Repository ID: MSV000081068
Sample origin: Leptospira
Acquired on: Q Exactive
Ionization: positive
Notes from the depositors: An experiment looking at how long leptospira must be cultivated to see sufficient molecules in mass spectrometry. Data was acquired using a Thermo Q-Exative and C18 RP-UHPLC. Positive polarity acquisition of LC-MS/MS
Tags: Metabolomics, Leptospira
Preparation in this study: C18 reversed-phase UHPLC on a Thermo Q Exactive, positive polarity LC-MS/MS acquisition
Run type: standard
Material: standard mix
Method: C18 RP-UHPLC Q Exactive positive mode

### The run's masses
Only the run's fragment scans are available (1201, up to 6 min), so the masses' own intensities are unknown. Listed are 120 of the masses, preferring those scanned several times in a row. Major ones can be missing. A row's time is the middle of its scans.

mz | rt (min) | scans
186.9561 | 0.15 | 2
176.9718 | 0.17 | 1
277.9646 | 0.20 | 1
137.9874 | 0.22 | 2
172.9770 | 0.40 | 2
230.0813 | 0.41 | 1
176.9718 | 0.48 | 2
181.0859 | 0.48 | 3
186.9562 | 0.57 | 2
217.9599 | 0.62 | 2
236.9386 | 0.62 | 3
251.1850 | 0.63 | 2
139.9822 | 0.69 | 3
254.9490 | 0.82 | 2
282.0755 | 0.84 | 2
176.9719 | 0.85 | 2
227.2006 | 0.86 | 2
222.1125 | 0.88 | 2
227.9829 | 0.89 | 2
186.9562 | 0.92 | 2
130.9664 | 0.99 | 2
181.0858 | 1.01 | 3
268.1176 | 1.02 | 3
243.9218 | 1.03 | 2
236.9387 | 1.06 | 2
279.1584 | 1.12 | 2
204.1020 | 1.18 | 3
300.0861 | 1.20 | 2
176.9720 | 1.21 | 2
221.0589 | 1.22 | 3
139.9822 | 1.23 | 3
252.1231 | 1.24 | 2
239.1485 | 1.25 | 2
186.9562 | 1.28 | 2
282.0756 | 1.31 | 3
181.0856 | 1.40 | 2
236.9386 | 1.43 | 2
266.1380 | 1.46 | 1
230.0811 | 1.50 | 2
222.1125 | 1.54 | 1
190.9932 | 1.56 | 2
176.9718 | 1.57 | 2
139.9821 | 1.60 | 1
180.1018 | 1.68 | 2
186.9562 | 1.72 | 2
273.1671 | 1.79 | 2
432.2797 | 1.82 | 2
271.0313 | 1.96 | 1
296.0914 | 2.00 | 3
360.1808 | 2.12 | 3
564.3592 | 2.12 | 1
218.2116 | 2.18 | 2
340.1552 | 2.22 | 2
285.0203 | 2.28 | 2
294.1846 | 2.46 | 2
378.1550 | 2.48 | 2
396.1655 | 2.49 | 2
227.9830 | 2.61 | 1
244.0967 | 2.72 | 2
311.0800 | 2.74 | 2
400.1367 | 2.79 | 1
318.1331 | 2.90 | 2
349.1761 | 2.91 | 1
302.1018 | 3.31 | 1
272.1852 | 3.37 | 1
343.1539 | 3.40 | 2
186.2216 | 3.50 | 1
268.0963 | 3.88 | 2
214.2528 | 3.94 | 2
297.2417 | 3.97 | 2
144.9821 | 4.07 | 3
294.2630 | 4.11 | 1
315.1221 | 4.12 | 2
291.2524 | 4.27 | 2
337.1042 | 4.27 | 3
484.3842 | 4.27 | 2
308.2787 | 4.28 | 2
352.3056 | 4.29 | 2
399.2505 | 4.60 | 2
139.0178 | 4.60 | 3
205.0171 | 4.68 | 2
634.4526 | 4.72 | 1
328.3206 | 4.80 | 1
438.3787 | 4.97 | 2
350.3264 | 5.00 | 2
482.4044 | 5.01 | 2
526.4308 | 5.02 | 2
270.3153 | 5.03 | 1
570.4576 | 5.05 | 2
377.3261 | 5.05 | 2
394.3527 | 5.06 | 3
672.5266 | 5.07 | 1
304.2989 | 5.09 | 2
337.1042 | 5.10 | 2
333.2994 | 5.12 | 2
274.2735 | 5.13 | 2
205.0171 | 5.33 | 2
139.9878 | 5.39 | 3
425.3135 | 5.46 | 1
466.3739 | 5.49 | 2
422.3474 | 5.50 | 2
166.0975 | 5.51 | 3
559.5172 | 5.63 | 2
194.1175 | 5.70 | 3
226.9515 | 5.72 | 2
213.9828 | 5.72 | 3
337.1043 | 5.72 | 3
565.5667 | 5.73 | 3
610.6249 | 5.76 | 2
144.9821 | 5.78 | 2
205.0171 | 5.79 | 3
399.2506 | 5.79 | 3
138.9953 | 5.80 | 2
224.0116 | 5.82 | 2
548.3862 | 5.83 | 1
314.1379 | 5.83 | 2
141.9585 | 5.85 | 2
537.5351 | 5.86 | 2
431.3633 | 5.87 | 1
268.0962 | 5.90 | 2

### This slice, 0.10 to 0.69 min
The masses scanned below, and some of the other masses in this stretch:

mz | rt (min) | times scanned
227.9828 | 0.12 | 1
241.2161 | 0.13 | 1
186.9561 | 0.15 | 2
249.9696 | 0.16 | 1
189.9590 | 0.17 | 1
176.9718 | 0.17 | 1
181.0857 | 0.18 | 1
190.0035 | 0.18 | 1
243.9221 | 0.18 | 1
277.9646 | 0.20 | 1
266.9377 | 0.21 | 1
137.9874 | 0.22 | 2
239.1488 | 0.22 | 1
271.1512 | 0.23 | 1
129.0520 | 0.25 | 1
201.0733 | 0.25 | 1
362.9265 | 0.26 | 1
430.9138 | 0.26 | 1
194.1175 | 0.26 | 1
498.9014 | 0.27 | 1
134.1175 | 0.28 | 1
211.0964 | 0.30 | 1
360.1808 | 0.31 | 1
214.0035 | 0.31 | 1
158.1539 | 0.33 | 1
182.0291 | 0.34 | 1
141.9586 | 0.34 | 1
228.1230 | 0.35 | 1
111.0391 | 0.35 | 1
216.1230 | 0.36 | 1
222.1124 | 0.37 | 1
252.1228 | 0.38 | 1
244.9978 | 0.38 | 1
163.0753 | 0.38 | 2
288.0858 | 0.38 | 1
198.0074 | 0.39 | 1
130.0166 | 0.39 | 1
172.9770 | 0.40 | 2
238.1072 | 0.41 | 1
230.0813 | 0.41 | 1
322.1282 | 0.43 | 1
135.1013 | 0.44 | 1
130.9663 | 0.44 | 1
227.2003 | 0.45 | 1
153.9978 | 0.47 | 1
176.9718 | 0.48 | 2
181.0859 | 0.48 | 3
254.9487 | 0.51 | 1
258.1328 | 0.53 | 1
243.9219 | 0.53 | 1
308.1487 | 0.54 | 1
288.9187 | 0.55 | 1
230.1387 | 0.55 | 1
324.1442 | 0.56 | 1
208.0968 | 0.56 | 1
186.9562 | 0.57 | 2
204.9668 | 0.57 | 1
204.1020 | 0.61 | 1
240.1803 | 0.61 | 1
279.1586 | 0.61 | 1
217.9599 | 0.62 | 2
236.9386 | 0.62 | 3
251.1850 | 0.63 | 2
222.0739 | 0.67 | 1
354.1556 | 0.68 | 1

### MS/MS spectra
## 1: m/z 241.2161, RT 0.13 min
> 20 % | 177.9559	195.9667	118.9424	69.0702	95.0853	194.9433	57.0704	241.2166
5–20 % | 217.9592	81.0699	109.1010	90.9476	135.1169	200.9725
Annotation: Fragments: 95.0853 C7H11+, 69.0702 C5H9+. Likely formula C15H28O2 ([M+H]+, ion C15H29O2+). Much of the strong signal is not assigned to this ion.

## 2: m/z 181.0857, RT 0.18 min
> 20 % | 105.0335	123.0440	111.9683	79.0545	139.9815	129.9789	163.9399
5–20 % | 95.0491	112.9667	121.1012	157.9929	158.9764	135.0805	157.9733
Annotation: Likely formula C10H12O3 ([M+H]+, ion C10H13O3+). Class: Benzene and substituted derivatives.

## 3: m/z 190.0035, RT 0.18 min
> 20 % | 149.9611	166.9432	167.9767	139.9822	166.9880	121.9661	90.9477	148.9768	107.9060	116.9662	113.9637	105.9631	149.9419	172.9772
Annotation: Likely inorganic or metal-containing ion.

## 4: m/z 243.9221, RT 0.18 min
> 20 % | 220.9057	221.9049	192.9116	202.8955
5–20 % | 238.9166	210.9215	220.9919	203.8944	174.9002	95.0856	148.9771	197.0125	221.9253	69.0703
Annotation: Likely inorganic or metal-containing ion.

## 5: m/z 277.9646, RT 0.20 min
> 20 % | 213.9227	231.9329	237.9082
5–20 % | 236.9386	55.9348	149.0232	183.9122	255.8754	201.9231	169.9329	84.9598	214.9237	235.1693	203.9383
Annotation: Likely inorganic or metal-containing ion.

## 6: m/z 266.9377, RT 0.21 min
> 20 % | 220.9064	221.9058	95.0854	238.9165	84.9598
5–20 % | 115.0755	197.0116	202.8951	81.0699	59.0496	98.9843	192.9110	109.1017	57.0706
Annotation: Small ions: 59.0496 C3H7O+, 57.0706 C4H9+.

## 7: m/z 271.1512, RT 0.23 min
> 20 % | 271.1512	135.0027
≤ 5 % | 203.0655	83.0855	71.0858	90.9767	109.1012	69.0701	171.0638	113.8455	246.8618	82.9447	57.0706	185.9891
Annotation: Tentative composition C10H19N6O3+. The call may need more than this one scan.

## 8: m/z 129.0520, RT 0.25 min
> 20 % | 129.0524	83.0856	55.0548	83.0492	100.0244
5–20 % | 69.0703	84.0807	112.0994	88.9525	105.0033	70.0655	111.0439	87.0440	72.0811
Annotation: Small ions: 87.0440 C4H7O2+.

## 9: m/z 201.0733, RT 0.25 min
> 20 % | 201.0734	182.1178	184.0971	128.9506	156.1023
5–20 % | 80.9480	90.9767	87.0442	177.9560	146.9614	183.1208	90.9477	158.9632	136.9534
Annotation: Small ions: 87.0442 C4H7O2+.

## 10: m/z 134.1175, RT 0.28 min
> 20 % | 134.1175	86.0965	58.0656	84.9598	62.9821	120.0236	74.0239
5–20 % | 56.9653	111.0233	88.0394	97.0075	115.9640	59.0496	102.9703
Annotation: Fragment formulas: 86.0965 C5H12N+, 59.0496 C3H7O+, 58.0656 C3H8N+. Likely formula C6H15NO2 ([M+H]+, ion C6H16NO2+).

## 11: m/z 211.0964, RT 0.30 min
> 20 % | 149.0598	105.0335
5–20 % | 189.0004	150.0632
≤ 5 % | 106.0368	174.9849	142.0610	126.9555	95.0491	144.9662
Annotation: Likely 2-(2-Hydroxyethoxy)ethyl benzoate, O=C(OCCOCCO)c1ccccc1 (C11H14O4, [M+H]+). Class: Benzene and substituted derivatives.
Structure candidates for C11H14O4 [M+H]+, most likely first: 2-(2-Hydroxyethoxy)ethyl benzoate, O=C(OCCOCCO)c1ccccc1, p=0.75 | other, p=0.25

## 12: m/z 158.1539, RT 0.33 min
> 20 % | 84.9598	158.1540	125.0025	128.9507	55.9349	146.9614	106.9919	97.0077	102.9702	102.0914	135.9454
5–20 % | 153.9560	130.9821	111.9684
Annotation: Tentative composition C9H20NO+. The call may need more than this one scan. Much of the strong signal is not assigned to this ion.

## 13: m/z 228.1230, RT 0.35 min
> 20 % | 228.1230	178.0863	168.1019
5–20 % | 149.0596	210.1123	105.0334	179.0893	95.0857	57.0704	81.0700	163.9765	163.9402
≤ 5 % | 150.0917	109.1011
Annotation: Comes out with scan 11, and the two masses fit one molecule, C11H14O4, as [M+H]+ there and [M+NH4]+ here. That would make the ion C11H18NO4+.

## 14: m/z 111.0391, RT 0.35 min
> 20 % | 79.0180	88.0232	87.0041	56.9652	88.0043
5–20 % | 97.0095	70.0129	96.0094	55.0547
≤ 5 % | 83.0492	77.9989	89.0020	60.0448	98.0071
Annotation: No confident match or formula.

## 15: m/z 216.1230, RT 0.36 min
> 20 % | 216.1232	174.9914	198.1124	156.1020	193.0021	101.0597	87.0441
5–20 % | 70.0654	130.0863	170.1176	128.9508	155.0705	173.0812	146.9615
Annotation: Likely formula C10H17NO4 ([M+H]+, ion C10H18NO4+).

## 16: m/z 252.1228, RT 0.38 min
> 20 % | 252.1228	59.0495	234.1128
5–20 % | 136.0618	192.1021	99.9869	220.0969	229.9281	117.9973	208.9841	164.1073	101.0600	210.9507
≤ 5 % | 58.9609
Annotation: Fragment formulas: 234.1128 C13H16NO3+, 220.0969 C12H14NO3+, 192.1021 C11H14NO2+, 59.0495 C3H7O+. Likely formula C13H17NO4 ([M+H]+, ion C13H18NO4+).

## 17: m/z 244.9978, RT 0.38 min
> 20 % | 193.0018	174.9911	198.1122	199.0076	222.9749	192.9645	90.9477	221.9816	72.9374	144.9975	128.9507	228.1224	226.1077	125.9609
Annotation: Likely inorganic or metal-containing ion.

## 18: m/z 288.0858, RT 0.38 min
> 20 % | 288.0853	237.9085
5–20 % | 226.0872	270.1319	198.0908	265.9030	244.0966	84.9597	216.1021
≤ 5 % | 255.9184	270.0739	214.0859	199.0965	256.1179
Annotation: Assigned ions: 244.0966 C14H14NO3+, 226.0872 C14H12NO2+, 216.1021 C13H14NO2+, 198.0908 C13H12NO+. Tentative composition C15H14NO5+.

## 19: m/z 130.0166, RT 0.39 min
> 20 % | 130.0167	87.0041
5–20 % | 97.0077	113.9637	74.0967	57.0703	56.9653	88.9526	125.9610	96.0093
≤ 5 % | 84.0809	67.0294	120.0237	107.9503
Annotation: Small ions: 67.0294 C3H3N2+.

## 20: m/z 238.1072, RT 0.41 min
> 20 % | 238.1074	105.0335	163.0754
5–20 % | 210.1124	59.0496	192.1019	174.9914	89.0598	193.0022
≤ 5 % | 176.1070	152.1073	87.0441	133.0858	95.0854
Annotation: Assigned product ions: 163.0754 C10H11O2+, 105.0335 C7H5O+. Likely formula C12H15NO4 ([M+H]+, ion C12H16NO4+).

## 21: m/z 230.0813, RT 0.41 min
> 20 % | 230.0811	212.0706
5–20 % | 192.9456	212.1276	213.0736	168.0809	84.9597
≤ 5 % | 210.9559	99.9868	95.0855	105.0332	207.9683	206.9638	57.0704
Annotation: Assigned product ions: 212.0706 C13H10NO2+, 168.0809 C12H10N+. Likely formula C13H11NO3 ([M+H]+, ion C13H12NO3+).

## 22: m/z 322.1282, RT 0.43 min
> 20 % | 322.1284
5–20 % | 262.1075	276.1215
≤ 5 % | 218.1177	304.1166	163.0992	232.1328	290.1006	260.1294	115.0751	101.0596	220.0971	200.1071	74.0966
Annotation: Likely formula C16H19NO6 ([M+H]+, ion C16H20NO6+).

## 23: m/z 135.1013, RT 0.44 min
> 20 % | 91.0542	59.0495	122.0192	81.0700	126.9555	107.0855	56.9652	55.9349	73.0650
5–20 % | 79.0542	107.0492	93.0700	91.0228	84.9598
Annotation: Peaks explained: 81.0700 C6H9+, 73.0650 C4H9O+, 59.0495 C3H7O+. Tentative composition C6H15O3+. Much of the strong signal is not assigned to this ion.

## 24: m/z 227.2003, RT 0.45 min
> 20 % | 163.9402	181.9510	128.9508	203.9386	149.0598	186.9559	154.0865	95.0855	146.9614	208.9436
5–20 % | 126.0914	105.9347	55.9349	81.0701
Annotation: Tentative composition C14H27O2+. The call may need more than this one scan. Much of the strong signal is not assigned to this ion.

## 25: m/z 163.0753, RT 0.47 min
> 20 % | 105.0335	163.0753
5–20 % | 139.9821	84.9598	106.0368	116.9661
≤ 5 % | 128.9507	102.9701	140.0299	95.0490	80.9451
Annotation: Composition C10H11O2+; not identified further.

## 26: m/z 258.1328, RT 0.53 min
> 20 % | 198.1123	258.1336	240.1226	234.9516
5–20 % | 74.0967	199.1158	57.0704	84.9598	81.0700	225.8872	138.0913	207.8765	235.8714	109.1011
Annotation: Tentative composition C12H20NO5+.
Structure candidates for C12H19NO5 [M+H]+, most likely first: CC(=O)OCC1C(OC(C)=O)CN2CCC(O)C12, p=0.18 | other, p=0.82

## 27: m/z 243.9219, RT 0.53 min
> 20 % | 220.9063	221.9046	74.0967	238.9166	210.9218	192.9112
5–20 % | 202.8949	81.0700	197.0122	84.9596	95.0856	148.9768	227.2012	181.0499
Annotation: No annotation.

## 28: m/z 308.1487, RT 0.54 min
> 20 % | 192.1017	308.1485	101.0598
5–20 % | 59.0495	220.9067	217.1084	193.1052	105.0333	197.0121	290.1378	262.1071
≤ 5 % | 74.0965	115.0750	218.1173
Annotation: Fragment formulas: 192.1017 C11H14NO2+, 101.0598 C5H9O2+. Likely formula C16H21NO5 ([M+H]+, ion C16H22NO5+).
Structure candidates for C16H21NO5 [M+H]+, most likely first: diethyl 2-acetamido-2-benzylpropanedioate, CCOC(=O)C(Cc1ccccc1)(NC(C)=O)C(=O)OCC, p=0.26 | CCOC(=O)C1CC2c3cc(OC)c(OC)cc3CCN2O1, p=0.03 | other, p=0.71

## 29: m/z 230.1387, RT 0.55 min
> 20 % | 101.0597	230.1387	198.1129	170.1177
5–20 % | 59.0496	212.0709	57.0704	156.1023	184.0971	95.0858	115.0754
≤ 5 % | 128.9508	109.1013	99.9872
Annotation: Likely formula C11H19NO4 ([M+H]+, ion C11H20NO4+).

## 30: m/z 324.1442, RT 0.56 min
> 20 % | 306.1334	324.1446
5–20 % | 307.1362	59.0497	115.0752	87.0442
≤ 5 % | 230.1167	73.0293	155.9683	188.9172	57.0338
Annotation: Tentative composition C16H22NO6+.

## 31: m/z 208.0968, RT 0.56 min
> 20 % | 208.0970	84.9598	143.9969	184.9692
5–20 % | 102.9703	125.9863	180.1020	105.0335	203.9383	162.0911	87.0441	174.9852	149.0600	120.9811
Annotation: Tentative composition C11H14NO3+. The call may need more than this one scan. Much of the strong signal is not assigned to this ion.

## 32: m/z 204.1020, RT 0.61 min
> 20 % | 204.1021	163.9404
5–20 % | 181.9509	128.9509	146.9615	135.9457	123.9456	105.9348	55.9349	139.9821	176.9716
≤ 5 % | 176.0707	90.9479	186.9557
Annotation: Likely inorganic or metal-containing ion.

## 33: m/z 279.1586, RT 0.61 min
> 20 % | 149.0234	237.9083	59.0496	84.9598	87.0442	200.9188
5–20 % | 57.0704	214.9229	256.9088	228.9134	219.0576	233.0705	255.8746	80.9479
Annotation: Likely formula C16H22O4 ([M+H]+, ion C16H23O4+). Class: Benzene and substituted derivatives.

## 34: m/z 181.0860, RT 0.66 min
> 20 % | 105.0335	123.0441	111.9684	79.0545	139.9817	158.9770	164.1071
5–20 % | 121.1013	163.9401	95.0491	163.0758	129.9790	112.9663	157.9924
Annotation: Peaks explained: 123.0441 C7H7O2+, 105.0335 C7H5O+, 95.0491 C6H7O+, 79.0545 C6H7+. Likely formula C10H12O3 ([M+H]+, ion C10H13O3+). Class: Benzene and substituted derivatives.

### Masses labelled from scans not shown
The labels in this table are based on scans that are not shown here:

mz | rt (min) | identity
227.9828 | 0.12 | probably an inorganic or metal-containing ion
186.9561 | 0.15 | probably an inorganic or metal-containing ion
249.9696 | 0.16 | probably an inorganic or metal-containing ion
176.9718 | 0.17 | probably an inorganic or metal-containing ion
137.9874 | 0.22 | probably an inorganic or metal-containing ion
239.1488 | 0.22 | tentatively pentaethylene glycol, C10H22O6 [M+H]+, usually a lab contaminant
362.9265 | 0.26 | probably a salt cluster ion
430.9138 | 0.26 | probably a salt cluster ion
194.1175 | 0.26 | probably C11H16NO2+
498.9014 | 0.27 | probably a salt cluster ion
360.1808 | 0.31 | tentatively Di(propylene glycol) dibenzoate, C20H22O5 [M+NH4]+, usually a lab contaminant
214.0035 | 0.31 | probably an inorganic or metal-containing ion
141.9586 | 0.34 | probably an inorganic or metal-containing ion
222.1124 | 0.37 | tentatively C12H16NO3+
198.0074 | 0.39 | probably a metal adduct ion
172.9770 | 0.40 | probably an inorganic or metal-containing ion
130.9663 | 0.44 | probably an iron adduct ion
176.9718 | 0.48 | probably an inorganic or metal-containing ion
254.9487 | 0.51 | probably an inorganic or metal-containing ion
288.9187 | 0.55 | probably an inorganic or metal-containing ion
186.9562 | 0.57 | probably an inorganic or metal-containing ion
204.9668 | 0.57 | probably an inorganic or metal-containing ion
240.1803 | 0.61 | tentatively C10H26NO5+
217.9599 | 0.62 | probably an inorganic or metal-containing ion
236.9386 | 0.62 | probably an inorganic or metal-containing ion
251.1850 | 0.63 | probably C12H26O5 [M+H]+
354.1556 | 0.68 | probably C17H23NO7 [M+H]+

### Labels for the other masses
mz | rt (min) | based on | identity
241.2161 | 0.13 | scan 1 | probably C15H28O2 [M+H]+ (the spectrum may be mixed)
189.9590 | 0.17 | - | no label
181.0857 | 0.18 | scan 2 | probably C10H12O3 [M+H]+
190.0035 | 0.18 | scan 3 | probably an inorganic or metal-containing ion
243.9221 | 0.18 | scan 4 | probably an inorganic or metal-containing ion
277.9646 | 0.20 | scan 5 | probably an inorganic or metal-containing ion
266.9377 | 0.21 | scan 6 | no label
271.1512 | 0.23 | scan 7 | tentatively C10H19N6O3+
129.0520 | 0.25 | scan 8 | no label
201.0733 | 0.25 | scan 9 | no label
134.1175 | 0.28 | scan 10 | probably C6H15NO2 [M+H]+
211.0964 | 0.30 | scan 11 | likely 2-(2-Hydroxyethoxy)ethyl benzoate, C11H14O4 [M+H]+, usually a lab contaminant
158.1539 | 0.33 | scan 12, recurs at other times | tentatively C9H20NO+ (the spectrum may be mixed) (perhaps background, or a peak's tail)
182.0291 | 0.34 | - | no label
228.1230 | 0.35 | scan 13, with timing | probably [M+NH4]+ of the molecule that gives 211.0964 (likely 2-(2-Hydroxyethoxy)ethyl benzoate), usually a lab contaminant
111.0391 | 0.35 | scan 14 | no label
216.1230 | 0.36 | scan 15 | probably C10H17NO4 [M+H]+
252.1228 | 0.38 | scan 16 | probably C13H17NO4 [M+H]+
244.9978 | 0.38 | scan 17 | probably an inorganic or metal-containing ion
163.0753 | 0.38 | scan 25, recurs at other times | C10H11O2+ (perhaps background, or a peak's tail)
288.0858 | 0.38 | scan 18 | tentatively C15H14NO5+
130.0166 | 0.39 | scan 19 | no label
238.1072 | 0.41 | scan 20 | probably C12H15NO4 [M+H]+
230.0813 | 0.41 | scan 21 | probably C13H11NO3 [M+H]+
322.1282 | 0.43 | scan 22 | probably C16H19NO6 [M+H]+
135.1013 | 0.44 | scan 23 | tentatively C6H15O3+ (the spectrum may be mixed)
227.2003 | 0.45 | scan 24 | tentatively C14H27O2+ (the spectrum may be mixed)
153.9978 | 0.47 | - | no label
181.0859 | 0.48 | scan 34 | probably C10H12O3 [M+H]+
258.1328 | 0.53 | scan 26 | tentatively C12H20NO5+
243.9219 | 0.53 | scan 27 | no label
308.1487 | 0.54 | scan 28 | probably C16H21NO5 [M+H]+
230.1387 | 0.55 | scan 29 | probably C11H19NO4 [M+H]+
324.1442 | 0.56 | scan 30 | tentatively C16H22NO6+
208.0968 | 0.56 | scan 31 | tentatively C11H14NO3+ (the spectrum may be mixed)
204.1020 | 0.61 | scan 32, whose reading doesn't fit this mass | no label
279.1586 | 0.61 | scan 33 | probably C16H22O4 [M+H]+
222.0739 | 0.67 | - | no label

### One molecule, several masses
- At 0.30 min, 2 masses probably come from one molecule, likely 2-(2-Hydroxyethoxy)ethyl benzoate (C11H14O4), usually a lab contaminant: 211.0964 [M+H]+ and 228.1230 [M+NH4]+.